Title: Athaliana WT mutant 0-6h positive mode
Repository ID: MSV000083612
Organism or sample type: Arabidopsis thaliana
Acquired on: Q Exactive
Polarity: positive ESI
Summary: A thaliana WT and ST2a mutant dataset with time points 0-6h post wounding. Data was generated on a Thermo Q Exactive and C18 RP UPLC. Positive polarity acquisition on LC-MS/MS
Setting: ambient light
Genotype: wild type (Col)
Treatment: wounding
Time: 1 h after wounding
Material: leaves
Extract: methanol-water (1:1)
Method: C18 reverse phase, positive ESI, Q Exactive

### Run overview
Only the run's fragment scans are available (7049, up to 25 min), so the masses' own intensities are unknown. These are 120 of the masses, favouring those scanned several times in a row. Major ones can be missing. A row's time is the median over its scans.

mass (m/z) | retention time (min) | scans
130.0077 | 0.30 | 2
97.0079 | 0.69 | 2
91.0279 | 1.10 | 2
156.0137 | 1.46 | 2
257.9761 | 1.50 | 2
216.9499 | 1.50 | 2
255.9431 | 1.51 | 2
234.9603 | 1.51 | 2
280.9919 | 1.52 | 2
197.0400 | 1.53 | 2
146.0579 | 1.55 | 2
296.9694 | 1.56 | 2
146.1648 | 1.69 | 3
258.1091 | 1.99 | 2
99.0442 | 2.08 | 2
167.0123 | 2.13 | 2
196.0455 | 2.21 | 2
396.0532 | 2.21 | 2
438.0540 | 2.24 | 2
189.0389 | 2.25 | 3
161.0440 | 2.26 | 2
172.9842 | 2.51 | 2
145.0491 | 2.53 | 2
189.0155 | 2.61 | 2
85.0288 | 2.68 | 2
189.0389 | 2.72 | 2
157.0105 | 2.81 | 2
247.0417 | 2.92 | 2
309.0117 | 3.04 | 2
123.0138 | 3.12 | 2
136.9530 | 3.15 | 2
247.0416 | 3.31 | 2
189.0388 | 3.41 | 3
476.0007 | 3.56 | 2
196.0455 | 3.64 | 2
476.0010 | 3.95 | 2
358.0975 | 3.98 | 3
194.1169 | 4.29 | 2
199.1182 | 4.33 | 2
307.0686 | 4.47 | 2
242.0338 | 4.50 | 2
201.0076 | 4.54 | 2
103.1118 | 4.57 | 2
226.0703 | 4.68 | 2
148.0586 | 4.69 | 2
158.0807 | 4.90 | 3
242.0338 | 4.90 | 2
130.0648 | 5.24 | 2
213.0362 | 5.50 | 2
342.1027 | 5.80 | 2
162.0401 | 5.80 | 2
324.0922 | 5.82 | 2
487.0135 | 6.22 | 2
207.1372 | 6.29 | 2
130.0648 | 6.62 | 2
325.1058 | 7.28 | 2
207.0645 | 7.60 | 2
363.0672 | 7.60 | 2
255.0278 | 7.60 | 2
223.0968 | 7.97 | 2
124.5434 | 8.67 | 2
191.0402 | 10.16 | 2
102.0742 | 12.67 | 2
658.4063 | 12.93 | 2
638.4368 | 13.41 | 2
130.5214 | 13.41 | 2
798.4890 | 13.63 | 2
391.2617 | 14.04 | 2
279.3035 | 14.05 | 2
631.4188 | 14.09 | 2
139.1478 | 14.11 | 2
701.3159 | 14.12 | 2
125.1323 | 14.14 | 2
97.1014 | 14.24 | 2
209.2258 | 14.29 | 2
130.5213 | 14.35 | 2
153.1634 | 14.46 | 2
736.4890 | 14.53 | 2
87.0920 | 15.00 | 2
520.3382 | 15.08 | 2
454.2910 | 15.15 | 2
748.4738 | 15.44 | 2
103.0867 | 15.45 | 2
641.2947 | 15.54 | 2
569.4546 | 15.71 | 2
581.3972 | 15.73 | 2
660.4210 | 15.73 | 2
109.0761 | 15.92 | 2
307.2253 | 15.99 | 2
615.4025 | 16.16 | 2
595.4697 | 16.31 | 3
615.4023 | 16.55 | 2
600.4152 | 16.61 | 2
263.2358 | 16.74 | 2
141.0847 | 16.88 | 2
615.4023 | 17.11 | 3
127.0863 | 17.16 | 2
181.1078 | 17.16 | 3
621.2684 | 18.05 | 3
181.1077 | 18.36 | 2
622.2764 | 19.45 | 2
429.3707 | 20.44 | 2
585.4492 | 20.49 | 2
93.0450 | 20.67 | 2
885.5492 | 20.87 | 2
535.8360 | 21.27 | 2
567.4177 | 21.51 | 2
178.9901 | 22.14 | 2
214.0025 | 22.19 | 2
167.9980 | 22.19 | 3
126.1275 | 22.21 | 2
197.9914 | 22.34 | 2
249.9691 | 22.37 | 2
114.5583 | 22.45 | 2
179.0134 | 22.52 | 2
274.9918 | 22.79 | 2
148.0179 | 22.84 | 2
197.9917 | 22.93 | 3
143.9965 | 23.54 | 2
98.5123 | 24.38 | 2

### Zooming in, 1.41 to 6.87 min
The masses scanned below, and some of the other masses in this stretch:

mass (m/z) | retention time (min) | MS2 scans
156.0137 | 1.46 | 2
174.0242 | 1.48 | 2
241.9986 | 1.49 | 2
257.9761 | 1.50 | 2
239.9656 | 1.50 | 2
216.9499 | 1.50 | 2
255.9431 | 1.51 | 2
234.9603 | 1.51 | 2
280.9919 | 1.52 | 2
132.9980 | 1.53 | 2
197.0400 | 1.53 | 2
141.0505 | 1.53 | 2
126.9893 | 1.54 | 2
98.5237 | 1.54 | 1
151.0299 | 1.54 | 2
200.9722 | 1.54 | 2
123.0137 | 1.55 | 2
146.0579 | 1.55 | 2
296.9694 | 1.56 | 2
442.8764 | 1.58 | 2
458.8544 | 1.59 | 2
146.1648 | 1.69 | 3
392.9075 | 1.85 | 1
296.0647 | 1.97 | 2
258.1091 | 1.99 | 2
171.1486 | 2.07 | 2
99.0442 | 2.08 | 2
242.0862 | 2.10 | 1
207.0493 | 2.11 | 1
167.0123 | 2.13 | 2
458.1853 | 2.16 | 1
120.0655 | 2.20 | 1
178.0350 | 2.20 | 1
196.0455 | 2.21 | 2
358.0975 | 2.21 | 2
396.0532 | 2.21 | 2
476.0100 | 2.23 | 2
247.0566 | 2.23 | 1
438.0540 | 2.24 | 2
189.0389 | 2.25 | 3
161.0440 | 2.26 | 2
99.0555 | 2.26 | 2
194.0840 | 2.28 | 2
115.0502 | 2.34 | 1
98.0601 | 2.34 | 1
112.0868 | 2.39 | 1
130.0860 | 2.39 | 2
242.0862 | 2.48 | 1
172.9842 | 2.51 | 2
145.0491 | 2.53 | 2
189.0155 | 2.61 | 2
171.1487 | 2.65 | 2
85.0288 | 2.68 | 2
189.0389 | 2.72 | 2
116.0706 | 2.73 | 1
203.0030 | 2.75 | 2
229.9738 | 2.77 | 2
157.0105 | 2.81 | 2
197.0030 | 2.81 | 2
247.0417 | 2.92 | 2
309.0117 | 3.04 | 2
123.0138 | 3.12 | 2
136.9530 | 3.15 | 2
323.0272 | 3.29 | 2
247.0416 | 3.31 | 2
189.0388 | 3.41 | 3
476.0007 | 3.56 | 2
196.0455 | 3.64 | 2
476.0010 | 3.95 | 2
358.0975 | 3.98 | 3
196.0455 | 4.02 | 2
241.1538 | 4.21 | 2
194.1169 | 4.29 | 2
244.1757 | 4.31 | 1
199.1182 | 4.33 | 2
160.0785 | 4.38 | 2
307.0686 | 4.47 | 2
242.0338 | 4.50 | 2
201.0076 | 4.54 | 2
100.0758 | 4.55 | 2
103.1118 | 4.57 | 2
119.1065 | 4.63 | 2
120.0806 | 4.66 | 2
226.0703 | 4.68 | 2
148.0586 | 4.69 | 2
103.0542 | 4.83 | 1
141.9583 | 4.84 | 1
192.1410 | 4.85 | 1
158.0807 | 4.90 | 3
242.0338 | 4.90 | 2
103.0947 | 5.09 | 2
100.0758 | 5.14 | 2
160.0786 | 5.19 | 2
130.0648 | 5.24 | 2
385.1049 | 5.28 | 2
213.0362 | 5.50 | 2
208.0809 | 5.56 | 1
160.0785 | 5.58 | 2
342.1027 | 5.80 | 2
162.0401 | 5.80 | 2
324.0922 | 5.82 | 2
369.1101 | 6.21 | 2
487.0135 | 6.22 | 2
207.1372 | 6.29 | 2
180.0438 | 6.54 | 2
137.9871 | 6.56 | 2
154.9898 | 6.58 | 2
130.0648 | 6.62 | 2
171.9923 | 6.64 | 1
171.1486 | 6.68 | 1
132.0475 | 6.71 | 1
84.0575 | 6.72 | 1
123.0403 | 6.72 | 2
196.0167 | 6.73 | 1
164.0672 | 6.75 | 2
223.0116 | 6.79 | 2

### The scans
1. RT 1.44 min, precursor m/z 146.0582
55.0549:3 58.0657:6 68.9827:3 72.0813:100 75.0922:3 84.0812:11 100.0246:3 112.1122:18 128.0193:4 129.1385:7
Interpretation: By mass alone: 58.0657 C3H8N+. Formula: undetermined. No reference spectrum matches.

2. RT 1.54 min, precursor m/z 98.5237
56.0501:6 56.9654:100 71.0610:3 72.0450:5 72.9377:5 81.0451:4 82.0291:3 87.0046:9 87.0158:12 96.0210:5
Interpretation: Formula: undetermined. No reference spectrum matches.

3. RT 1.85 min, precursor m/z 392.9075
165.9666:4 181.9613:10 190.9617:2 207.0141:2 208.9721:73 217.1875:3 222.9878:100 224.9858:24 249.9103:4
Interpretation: Reads as inorganic or metal-containing ion. Estimated probability 0.65.

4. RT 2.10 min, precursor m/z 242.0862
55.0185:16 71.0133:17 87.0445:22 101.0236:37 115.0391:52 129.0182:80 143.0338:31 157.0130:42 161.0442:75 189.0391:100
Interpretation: Likely formula C7H12O8 ([M+NH4]+, ion C7H16NO8+). Estimated probability 0.99.
Assigned peaks: 189.0391: C7H9O6+ (loss of 2 H2O + NH3); 161.0442: C6H9O5+; 157.0130: C6H5O5+; 143.0338: C6H7O4+; 129.0182: C5H5O4+; 115.0391: C5H7O3+; 101.0236: C4H5O3+; 87.0445: C4H7O2+ (loss of C3H9NO6); 71.0133: C3H3O2+; 55.0185: C3H3O+

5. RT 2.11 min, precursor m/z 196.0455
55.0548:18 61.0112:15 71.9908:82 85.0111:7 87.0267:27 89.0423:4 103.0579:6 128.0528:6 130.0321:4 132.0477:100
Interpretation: Likely formula C6H13NO2S2 ([M+H]+, ion C6H14NO2S2+). Estimated probability 0.99.
Assigned peaks: 132.0477: C5H10NOS+ (loss of CH4OS); 128.0528: C6H10NS+; 103.0579: C5H11S+ (loss of CH3NO2S); 89.0423: C4H9S+ (loss of C2H5NO2S); 87.0267: C4H7S+ (loss of C2H7NO2S); 85.0111: C4H5S+; 71.9908: C2H2NS+; 61.0112: C2H5S+ (loss of C4H9NO2S); 55.0548: C4H7+ (loss of C2H7NO2S2)

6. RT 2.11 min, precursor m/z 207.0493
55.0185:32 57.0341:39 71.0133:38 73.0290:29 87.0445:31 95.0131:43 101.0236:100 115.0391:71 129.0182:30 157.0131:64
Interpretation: Elutes with scan 4, and together they fit one molecule, C7H12O8, as [M+NH4]+ there and [M+H-H2O]+ here. That would make the ion C7H11O7+.
Assigned peaks: 157.0131: C6H5O5+; 129.0182: C5H5O4+ (loss of C2H6O3); 115.0391: C5H7O3+ (loss of C2H4O4); 101.0236: C4H5O3+ (loss of C3H6O4); 95.0131: C5H3O2+; 87.0445: C4H7O2+ (loss of C3H4O5); 73.0290: C3H5O2+ (loss of C4H6O5); 71.0133: C3H3O2+ (loss of C4H8O5); 57.0341: C3H5O+ (loss of C4H6O6); 55.0185: C3H3O+ (loss of C4H8O6)

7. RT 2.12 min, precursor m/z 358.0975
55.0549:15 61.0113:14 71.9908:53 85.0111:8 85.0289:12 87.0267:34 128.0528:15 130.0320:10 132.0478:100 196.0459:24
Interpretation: C12H23NO7S2, [M+H]+: CS(=O)CCCCC(=NO)SC1OC(CO)C(O)C(O)C1O or an isomer (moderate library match).
Assigned peaks: 132.0478: C5H10NOS+; 130.0320: C5H8NOS+; 128.0528: C6H10NS+; 87.0267: C4H7S+; 85.0111: C4H5S+; 61.0113: C2H5S+

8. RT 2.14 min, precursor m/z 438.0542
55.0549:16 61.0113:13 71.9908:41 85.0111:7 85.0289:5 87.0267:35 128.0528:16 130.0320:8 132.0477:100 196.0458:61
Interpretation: C12H23NO10S3, seen as [M+H]+. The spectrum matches Glucoraphanin, CS(=O)CCCCC(=NOS(=O)(=O)O)SC1OC(CO)C(O)C(O)C1O (MSI level 2).
Assigned peaks: 132.0477: C5H10NOS+; 130.0320: C5H8NOS+; 128.0528: C6H10NS+; 87.0267: C4H7S+; 85.0289: C4H5O2+; 85.0111: C4H5S+; 71.9908: C2H2NS+; 61.0113: C2H5S+; 55.0549: C4H7+

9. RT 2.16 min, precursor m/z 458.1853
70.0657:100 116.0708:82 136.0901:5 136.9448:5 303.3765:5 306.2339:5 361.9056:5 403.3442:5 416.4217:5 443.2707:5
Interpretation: By mass alone: 116.0708 C5H10NO2+, 70.0657 C4H8N+. Often a marker: 70.0657 (proline immonium); isomers are possible. Formula: undetermined. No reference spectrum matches.

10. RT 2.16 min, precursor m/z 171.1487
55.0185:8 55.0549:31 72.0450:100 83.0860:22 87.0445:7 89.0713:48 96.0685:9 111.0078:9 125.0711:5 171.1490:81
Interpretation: Likely formula C9H18N2O ([M+H]+, ion C9H19N2O+). Estimated probability 0.94.
Assigned peaks: 171.1490: C9H19N2O+ (precursor); 89.0713: C3H9N2O+ (loss of C6H10); 83.0860: C6H11+ (loss of C3H8N2O); 72.0450: C3H6NO+ (loss of C6H13N); 55.0549: C4H7+ (loss of C5H12N2O); 55.0185: C3H3O+ (loss of C6H16N2)
Candidates for C9H18N2O [M+H]+, with the chance of each: 3-Cyclohexyl-1,1-dimethylurea, CN(C)C(=O)NC1CCCCC1, p=0.25; something else, p=0.75

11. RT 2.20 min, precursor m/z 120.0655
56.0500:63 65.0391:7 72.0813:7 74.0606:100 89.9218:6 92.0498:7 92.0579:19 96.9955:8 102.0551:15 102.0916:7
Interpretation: Likely formula C4H9NO3 ([M+H]+, ion C4H10NO3+). Estimated probability 0.97.
Assigned peaks: 102.0551: C4H8NO2+ (loss of H2O); 74.0606: C3H8NO+ (loss of CH2O2); 56.0500: C3H6N+ (loss of CH2O2 + H2O)
Candidates for C4H9NO3 [M+H]+, with the chance of each: threonine, CC(O)C(N)C(=O)O, p=0.11; something else, p=0.89

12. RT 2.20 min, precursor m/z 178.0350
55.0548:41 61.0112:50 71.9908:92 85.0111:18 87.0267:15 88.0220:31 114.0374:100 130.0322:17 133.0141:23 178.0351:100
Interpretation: The ion is C6H12NOS2+. Estimated probability 1.00.
Assigned peaks: 178.0351: C6H12NOS2+ (precursor); 133.0141: C5H9S2+ (loss of CH3NO); 130.0322: C5H8NOS+ (loss of CH4S); 114.0374: C5H8NS+ (loss of CH4OS); 88.0220: C3H6NS+ (loss of C3H6OS); 87.0267: C4H7S+ (loss of C2H5NOS); 85.0111: C4H5S+ (loss of C2H7NOS); 71.9908: C2H2NS+ (loss of C4H10OS); 61.0112: C2H5S+ (loss of C4H7NOS); 55.0548: C4H7+ (loss of C2H5NOS2)

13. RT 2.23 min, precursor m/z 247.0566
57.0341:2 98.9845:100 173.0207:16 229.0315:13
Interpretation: Likely formula C6H15O8P ([M+H]+, ion C6H16O8P+). Estimated probability 0.99.
Assigned peaks: 173.0207: C3H10O6P+ (loss of C3H6O2); 98.9845: H4O4P+ (loss of C6H12O4)
Candidates for C6H15O8P [M+H]+, with the chance of each: glycero-3-phospho-(1'-glycerol), O=P(O)(OCC(O)CO)OCC(O)CO, p=0.60; O=P(O)(OCC(O)CO)OC(CO)CO, p=0.04; something else, p=0.36

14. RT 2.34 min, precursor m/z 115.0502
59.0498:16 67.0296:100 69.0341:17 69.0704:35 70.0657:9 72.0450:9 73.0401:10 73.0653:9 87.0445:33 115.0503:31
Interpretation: Likely formula C4H6N2O2 ([M+H]+, ion C4H7N2O2+). Estimated probability 0.94.
Assigned peaks: 115.0503: C4H7N2O2+ (precursor); 73.0401: C2H5N2O+ (loss of C2H2O); 72.0450: C3H6NO+ (loss of HNCO); 67.0296: C3H3N2+ (loss of CH4O2); 59.0498: C3H7O+ (loss of CN2O)

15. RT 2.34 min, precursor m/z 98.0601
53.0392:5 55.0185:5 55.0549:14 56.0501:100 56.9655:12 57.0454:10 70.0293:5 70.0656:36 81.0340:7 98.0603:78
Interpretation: Best ion formula, uncertain: C5H8NO+. Possibly formed in the source. Estimated probability 0.90.
Assigned peaks: 98.0603: C5H8NO+ (precursor); 81.0340: C5H5O+ (loss of NH3); 70.0656: C4H8N+ (loss of CO); 70.0293: C3H4NO+ (loss of C2H4); 56.0501: C3H6N+ (loss of C2H2O); 55.0549: C4H7+ (loss of HNCO); 55.0185: C3H3O+ (loss of C2H5N); 53.0392: C4H5+ (loss of CH3NO)

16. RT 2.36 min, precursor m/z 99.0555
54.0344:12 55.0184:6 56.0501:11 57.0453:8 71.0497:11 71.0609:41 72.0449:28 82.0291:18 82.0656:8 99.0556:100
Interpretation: Best ion formula, uncertain: C4H7N2O+. Estimated probability 0.89.
Assigned peaks: 99.0556: C4H7N2O+ (precursor); 82.0291: C4H4NO+ (loss of NH3); 72.0449: C3H6NO+ (loss of HCN); 71.0609: C3H7N2+ (loss of CO); 57.0453: C2H5N2+ (loss of C2H2O); 56.0501: C3H6N+ (loss of HNCO); 55.0184: C3H3O+ (loss of CH4N2); 54.0344: C3H4N+ (loss of CH3NO)

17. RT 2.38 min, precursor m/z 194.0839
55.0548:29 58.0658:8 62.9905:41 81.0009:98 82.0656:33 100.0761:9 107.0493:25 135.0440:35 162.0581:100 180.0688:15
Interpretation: Likely formula C7H15NO3S ([M+H]+, ion C7H16NO3S+). Estimated probability 0.84.
Assigned peaks: 180.0688: C6H14NO3S+ (loss of CH2); 162.0581: C6H12NO2S+ (loss of CH4O); 107.0493: C7H7O+; 100.0761: C5H10NO+ (loss of C2H6O2S); 82.0656: C5H8N+; 81.0009: CH5O2S+ (loss of C6H11NO); 62.9905: CH3OS+ (loss of C6H13NO2); 58.0658: C3H8N+ (loss of C4H8O3S); 55.0548: C4H7+ (loss of C3H9NO3S)

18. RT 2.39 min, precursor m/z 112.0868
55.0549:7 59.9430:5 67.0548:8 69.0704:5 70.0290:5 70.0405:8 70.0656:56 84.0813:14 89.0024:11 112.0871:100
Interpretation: The ion is C5H10N3+. Estimated probability 0.97.
Assigned peaks: 112.0871: C5H10N3+ (precursor); 70.0656: C4H8N+ (loss of CH2N2); 55.0549: C4H7+ (loss of CH3N3)

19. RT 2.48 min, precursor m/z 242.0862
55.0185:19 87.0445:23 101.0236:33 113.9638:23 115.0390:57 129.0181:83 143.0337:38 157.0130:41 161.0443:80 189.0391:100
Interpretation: Likely formula C7H12O8 ([M+NH4]+, ion C7H16NO8+). Estimated probability 1.00.
Assigned peaks: 189.0391: C7H9O6+ (loss of 2 H2O + NH3); 161.0443: C6H9O5+; 157.0130: C6H5O5+; 143.0337: C6H7O4+; 129.0181: C5H5O4+; 115.0390: C5H7O3+; 101.0236: C4H5O3+; 87.0445: C4H7O2+ (loss of C3H9NO6); 55.0185: C3H3O+

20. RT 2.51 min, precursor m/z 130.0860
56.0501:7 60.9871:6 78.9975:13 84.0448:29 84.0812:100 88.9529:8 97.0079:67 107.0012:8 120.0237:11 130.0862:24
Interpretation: The ion is C6H12NO2+. Estimated probability 1.00.
Assigned peaks: 130.0862: C6H12NO2+ (precursor); 84.0812: C5H10N+ (loss of CH2O2); 84.0448: C4H6NO+ (loss of C2H6O); 56.0501: C3H6N+ (loss of C3H6O2)
Candidates for C6H11NO2 [M+H]+, with the chance of each: Pipecolic acid, O=C(O)C1CCCCN1, p=0.28; 2-iminohexanoic acid, CCCCC(=N)C(=O)O, p=0.04; 2-imino-3-methylpentanoic acid, CCC(C)C(=N)C(=O)O, p=0.03; something else, p=0.65

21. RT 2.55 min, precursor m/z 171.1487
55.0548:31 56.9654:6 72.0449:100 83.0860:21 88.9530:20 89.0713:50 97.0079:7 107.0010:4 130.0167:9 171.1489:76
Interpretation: Likely formula C9H18N2O ([M+H]+, ion C9H19N2O+). Estimated probability 0.90.
Assigned peaks: 171.1489: C9H19N2O+ (precursor); 89.0713: C3H9N2O+ (loss of C6H10); 83.0860: C6H11+ (loss of C3H8N2O); 72.0449: C3H6NO+ (loss of C6H13N); 55.0548: C4H7+ (loss of C5H12N2O)
Candidates for C9H18N2O [M+H]+, with the chance of each: 3-Cyclohexyl-1,1-dimethylurea, CN(C)C(=O)NC1CCCCC1, p=0.24; something else, p=0.76

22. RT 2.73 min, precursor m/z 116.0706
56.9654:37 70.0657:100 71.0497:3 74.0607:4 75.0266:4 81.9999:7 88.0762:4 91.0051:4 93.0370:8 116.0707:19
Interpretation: Likely formula C5H9NO2 ([M+H]+, ion C5H10NO2+). Estimated probability 0.94.
Assigned peaks: 116.0707: C5H10NO2+ (precursor); 88.0762: C4H10NO+ (loss of CO); 70.0657: C4H8N+ (loss of CH2O2)
Candidates for C5H9NO2 [M+H]+, with the chance of each: Allylglycine, C=CCC(N)C(=O)O, p=0.11; Proline, O=C(O)C1CCCN1, p=0.08; 3-amino-5-methyloxolan-2-one, CC1CC(N)C(=O)O1, p=0.04; something else, p=0.77

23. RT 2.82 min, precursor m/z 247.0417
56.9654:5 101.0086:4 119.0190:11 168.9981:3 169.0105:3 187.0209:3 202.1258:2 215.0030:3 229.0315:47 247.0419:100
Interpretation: Likely formula C7H12O8 ([M+Na]+, ion C7H12NaO8+). Estimated probability 0.96.
Assigned peaks: 247.0419: C7H12NaO8+ (precursor); 229.0315: C7H10NaO7+ (loss of H2O); 187.0209: C5H8NaO6+ (loss of C2H4O2); 169.0105: C5H6NaO5+ (loss of C2H6O3)
Candidates for C7H12O8 [M+Na]+, with the chance of each: 2,3-dihydroxy-3-(3,4,5-trihydroxyoxolan-2-yl)propanoic acid, O=C(O)C(O)C(O)C1OC(O)C(O)C1O, p=0.11; 2,3,4,5,6-pentahydroxy-7-oxoheptanoic acid, O=CC(O)C(O)C(O)C(O)C(O)C(=O)O, p=0.09; 2,3,4,5-tetrahydroxyheptanedioic acid, O=C(O)CC(O)C(O)C(O)C(O)C(=O)O, p=0.06; something else, p=0.74

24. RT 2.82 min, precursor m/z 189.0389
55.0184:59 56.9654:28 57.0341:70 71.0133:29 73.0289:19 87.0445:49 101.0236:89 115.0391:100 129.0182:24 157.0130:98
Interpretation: The ion is C7H9O6+. Estimated probability 1.00.
Assigned peaks: 157.0130: C6H5O5+ (loss of CH4O); 129.0182: C5H5O4+ (loss of C2H4O2); 115.0391: C5H7O3+ (loss of C2H2O3); 101.0236: C4H5O3+ (loss of C3H4O3); 87.0445: C4H7O2+ (loss of C3H2O4); 73.0289: C3H5O2+ (loss of C4H4O4); 71.0133: C3H3O2+ (loss of C4H6O4); 57.0341: C3H5O+ (loss of C4H4O5); 55.0184: C3H3O+ (loss of C4H6O5)

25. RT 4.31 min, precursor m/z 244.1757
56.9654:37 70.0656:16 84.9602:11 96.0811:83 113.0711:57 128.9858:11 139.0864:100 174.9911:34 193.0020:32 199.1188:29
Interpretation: Mass differences fit C2H7N to 199.1188. By mass alone: 113.0711 C5H9N2O+. Ranked ion formulas (unconfirmed): C10H22N5O2+ 0.10. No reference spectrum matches.

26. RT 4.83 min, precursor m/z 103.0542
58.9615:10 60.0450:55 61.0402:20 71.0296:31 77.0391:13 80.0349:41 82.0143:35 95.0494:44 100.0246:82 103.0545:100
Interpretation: Best ion formula, uncertain: C8H7+. This spectrum alone may not be enough to confirm it. Some main peaks are unassigned, so the spectrum may be mixed.

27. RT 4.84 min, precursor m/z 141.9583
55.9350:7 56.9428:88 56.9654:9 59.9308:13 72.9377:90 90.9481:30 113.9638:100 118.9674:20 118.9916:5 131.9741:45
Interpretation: Reads as inorganic or metal-containing ion. Estimated probability 0.80.

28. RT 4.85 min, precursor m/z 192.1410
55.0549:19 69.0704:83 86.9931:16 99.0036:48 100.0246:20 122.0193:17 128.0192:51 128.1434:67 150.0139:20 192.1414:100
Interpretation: Likely formula C9H21NOS ([M+H]+, ion C9H22NOS+).

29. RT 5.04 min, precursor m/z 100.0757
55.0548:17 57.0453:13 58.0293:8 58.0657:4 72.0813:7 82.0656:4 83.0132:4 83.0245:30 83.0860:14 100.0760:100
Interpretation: Best ion formula, uncertain: C5H10NO+.

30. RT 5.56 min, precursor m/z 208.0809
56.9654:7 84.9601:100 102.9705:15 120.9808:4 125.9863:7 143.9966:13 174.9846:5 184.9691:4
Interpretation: Best ion formula, uncertain: C7H14NO6+. This ion alone may not settle the call. Some main peaks are unassigned, so the spectrum may be mixed.

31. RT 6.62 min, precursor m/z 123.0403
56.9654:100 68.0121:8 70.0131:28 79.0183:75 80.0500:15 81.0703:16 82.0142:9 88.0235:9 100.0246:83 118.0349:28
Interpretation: Formula: undetermined. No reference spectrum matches.

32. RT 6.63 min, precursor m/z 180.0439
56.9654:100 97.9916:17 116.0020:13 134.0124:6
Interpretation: Reads as calcium adduct ion (CaC6H10N3O+). Estimated probability 0.90.

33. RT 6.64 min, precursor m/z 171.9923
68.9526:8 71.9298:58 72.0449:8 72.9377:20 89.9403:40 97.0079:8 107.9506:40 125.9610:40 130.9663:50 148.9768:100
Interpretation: Reads as inorganic or metal-containing ion. Estimated probability 0.80.

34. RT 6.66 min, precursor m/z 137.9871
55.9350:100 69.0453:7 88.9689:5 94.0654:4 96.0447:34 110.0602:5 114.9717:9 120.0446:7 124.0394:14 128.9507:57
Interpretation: Reads as inorganic or metal-containing ion. Estimated probability 0.80.

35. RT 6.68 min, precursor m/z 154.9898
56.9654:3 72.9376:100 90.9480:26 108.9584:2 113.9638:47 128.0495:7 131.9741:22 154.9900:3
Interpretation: Reads as inorganic or metal-containing ion. Estimated probability 0.80.

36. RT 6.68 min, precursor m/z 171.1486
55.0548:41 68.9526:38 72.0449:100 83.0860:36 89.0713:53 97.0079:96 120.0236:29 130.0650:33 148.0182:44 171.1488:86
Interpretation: Likely formula C9H18N2O ([M+H]+, ion C9H19N2O+).

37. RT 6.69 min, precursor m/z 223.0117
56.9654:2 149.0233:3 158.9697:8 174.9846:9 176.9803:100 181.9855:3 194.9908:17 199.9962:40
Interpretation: Reads as metal adduct ion. Estimated probability 0.66.

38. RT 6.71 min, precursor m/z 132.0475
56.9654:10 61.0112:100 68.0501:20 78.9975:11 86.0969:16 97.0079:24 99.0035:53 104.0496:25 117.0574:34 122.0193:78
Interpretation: The ion is C5H10NOS+. Possibly formed in the source.

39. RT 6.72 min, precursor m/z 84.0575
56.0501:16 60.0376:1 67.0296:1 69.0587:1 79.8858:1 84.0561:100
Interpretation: By mass alone: 67.0296 C3H3N2+, 56.0501 C3H6N+. Formula: undetermined. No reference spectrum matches.

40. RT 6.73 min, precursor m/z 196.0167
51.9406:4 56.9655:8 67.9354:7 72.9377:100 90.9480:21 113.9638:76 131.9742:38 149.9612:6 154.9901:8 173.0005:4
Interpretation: Reads as inorganic or metal-containing ion. Estimated probability 0.80.

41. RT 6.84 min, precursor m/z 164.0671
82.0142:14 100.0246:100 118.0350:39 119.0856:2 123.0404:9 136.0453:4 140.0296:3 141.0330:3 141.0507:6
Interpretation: Reads as magnesium adduct ion (MgC6H10N3O+). Estimated probability 0.56.

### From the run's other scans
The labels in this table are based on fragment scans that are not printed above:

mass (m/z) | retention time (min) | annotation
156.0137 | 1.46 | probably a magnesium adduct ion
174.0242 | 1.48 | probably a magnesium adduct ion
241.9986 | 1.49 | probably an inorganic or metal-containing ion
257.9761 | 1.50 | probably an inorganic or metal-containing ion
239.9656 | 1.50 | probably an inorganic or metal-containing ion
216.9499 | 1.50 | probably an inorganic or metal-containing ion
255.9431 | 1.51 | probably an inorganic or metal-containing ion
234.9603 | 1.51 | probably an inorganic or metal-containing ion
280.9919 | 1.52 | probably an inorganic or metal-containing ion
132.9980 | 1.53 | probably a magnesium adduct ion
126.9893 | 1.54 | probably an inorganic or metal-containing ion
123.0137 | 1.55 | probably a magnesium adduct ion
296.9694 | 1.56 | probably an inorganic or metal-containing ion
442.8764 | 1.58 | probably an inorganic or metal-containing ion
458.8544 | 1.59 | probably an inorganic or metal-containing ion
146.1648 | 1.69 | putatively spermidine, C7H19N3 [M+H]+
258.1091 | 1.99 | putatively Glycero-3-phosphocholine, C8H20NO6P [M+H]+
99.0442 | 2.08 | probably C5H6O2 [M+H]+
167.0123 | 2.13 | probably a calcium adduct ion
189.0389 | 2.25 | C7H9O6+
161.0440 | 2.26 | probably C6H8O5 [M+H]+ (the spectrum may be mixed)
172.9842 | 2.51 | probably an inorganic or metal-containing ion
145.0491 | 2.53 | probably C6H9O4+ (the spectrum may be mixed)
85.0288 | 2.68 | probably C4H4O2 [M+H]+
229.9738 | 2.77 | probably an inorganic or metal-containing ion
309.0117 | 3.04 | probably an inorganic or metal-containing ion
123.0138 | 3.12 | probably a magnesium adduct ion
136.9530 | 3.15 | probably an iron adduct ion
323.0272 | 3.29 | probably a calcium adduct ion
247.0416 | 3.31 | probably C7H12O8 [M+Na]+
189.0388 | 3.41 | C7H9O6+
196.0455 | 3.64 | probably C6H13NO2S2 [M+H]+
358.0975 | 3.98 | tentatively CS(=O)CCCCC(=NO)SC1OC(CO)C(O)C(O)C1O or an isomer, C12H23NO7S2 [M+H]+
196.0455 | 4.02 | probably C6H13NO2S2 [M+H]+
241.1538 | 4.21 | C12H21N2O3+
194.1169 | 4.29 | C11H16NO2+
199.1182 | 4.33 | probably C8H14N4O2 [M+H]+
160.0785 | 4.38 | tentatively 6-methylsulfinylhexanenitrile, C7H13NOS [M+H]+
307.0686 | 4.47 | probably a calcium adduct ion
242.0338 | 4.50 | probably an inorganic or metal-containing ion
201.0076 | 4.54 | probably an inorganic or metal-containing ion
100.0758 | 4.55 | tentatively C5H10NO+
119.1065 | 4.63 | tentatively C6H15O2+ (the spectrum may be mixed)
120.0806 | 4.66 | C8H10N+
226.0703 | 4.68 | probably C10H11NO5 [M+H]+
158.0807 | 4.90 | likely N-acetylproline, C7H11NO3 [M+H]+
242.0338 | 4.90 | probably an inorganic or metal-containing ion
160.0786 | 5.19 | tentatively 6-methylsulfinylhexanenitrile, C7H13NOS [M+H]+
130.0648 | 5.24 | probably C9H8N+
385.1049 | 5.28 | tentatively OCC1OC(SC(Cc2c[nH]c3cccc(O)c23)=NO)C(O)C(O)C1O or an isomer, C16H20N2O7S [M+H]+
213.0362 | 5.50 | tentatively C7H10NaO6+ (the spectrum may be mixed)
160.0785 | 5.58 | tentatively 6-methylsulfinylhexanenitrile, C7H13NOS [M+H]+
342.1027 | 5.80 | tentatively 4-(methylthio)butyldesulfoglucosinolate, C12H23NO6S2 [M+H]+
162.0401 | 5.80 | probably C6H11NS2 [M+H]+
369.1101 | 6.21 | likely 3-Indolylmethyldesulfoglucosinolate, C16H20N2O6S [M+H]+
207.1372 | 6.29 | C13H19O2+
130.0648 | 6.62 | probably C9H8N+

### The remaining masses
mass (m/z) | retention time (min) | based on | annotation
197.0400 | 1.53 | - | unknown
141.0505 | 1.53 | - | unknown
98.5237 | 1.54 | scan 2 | unknown
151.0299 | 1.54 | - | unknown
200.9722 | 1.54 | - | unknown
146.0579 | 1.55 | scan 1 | unknown
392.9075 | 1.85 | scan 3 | probably an inorganic or metal-containing ion
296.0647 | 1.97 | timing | probably [M+K]+ of the molecule that gives 258.1091 (putatively Glycero-3-phosphocholine)
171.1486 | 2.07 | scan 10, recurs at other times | probably C9H18N2O [M+H]+ (perhaps background, or a peak's tail)
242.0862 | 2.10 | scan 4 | probably C7H12O8 [M+NH4]+
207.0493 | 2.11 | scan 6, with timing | probably [M+H-H2O]+ of the molecule that gives 242.0862 (C7H12O8)
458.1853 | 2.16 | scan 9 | unknown
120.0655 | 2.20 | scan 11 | probably C4H9NO3 [M+H]+
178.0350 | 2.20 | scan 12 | C6H12NOS2+
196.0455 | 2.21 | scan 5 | probably C6H13NO2S2 [M+H]+
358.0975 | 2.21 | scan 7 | tentatively CS(=O)CCCCC(=NO)SC1OC(CO)C(O)C(O)C1O or an isomer, C12H23NO7S2 [M+H]+
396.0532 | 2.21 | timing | probably [M+K]+ of the molecule that gives 358.0975 (tentatively CS(=O)CCCCC(=NO)SC1OC(CO)C(O)C(O)C1O or an isomer)
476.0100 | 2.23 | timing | probably [M+K]+ of the molecule that gives 438.0540 (putatively Glucoraphanin)
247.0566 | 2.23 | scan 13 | probably C6H15O8P [M+H]+
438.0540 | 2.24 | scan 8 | putatively Glucoraphanin, C12H23NO10S3 [M+H]+
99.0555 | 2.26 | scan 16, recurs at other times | tentatively C4H7N2O+ (perhaps background, or a peak's tail)
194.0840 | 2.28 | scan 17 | probably C7H15NO3S [M+H]+
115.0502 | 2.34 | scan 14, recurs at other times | probably C4H6N2O2 [M+H]+ (perhaps background, or a peak's tail)
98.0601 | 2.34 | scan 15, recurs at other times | tentatively C5H8NO+ (perhaps background, or a peak's tail)
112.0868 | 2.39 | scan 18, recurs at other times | C5H10N3+ (perhaps background, or a peak's tail)
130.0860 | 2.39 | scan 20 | C6H12NO2+
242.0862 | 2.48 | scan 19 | probably C7H12O8 [M+NH4]+
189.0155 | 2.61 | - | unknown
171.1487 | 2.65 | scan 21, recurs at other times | probably C9H18N2O [M+H]+ (perhaps background, or a peak's tail)
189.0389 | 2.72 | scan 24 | C7H9O6+
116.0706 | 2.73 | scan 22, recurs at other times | probably C5H9NO2 [M+H]+ (perhaps background, or a peak's tail)
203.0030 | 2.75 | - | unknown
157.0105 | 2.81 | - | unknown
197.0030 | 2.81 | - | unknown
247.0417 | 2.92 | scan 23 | probably C7H12O8 [M+Na]+
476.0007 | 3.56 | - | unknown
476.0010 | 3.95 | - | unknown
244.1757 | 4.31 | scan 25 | unknown
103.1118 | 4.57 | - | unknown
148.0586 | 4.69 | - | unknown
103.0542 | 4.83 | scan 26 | tentatively C8H7+ (the spectrum may be mixed)
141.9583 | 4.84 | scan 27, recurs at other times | probably an inorganic or metal-containing ion (perhaps background, or a peak's tail)
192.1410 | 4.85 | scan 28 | probably C9H21NOS [M+H]+
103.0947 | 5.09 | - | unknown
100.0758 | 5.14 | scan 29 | tentatively C5H10NO+
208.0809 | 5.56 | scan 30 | tentatively C7H14NO6+ (the spectrum may be mixed)
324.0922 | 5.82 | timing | probably [M+H-H2O]+ of the molecule that gives 342.1027 (tentatively 4-(methylthio)butyldesulfoglucosinolate)
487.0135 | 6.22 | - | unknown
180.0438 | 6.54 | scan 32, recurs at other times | probably a calcium adduct ion (perhaps background, or a peak's tail)
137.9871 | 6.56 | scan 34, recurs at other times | probably an inorganic or metal-containing ion (perhaps background, or a peak's tail)
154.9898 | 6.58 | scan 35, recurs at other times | probably an inorganic or metal-containing ion (perhaps background, or a peak's tail)
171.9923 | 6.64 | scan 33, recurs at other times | probably an inorganic or metal-containing ion (perhaps background, or a peak's tail)
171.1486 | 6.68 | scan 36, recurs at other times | probably C9H18N2O [M+H]+ (perhaps background, or a peak's tail)
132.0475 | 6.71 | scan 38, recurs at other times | probably C5H10NOS+ (perhaps background, or a peak's tail)
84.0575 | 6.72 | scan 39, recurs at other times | unknown (perhaps background, or a peak's tail)
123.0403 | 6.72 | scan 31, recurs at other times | unknown (perhaps background, or a peak's tail)
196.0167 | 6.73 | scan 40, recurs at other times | probably an inorganic or metal-containing ion (perhaps background, or a peak's tail)
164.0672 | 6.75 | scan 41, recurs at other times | probably a magnesium adduct ion (perhaps background, or a peak's tail)
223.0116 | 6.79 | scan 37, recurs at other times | probably a metal adduct ion (perhaps background, or a peak's tail)

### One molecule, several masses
- At 1.99 min, 2 masses probably come from one molecule, putatively Glycero-3-phosphocholine (C8H20NO6P): 258.1091 [M+H]+ and 296.0647 [M+K]+.
- At 2.10 min, 2 masses probably come from one molecule, C7H12O8: 242.0862 [M+NH4]+ and 207.0493 [M+H-H2O]+.
- At 2.21 min, 2 masses probably come from one molecule, tentatively CS(=O)CCCCC(=NO)SC1OC(CO)C(O)C(O)C1O or an isomer (C12H23NO7S2): 358.0975 [M+H]+ and 396.0532 [M+K]+.
- At 2.24 min, 2 masses probably come from one molecule, putatively Glucoraphanin (C12H23NO10S3): 438.0540 [M+H]+ and 476.0100 [M+K]+.
- At 5.80 min, 2 masses probably come from one molecule, tentatively 4-(methylthio)butyldesulfoglucosinolate (C12H23NO6S2): 342.1027 [M+H]+ and 324.0922 [M+H-H2O]+.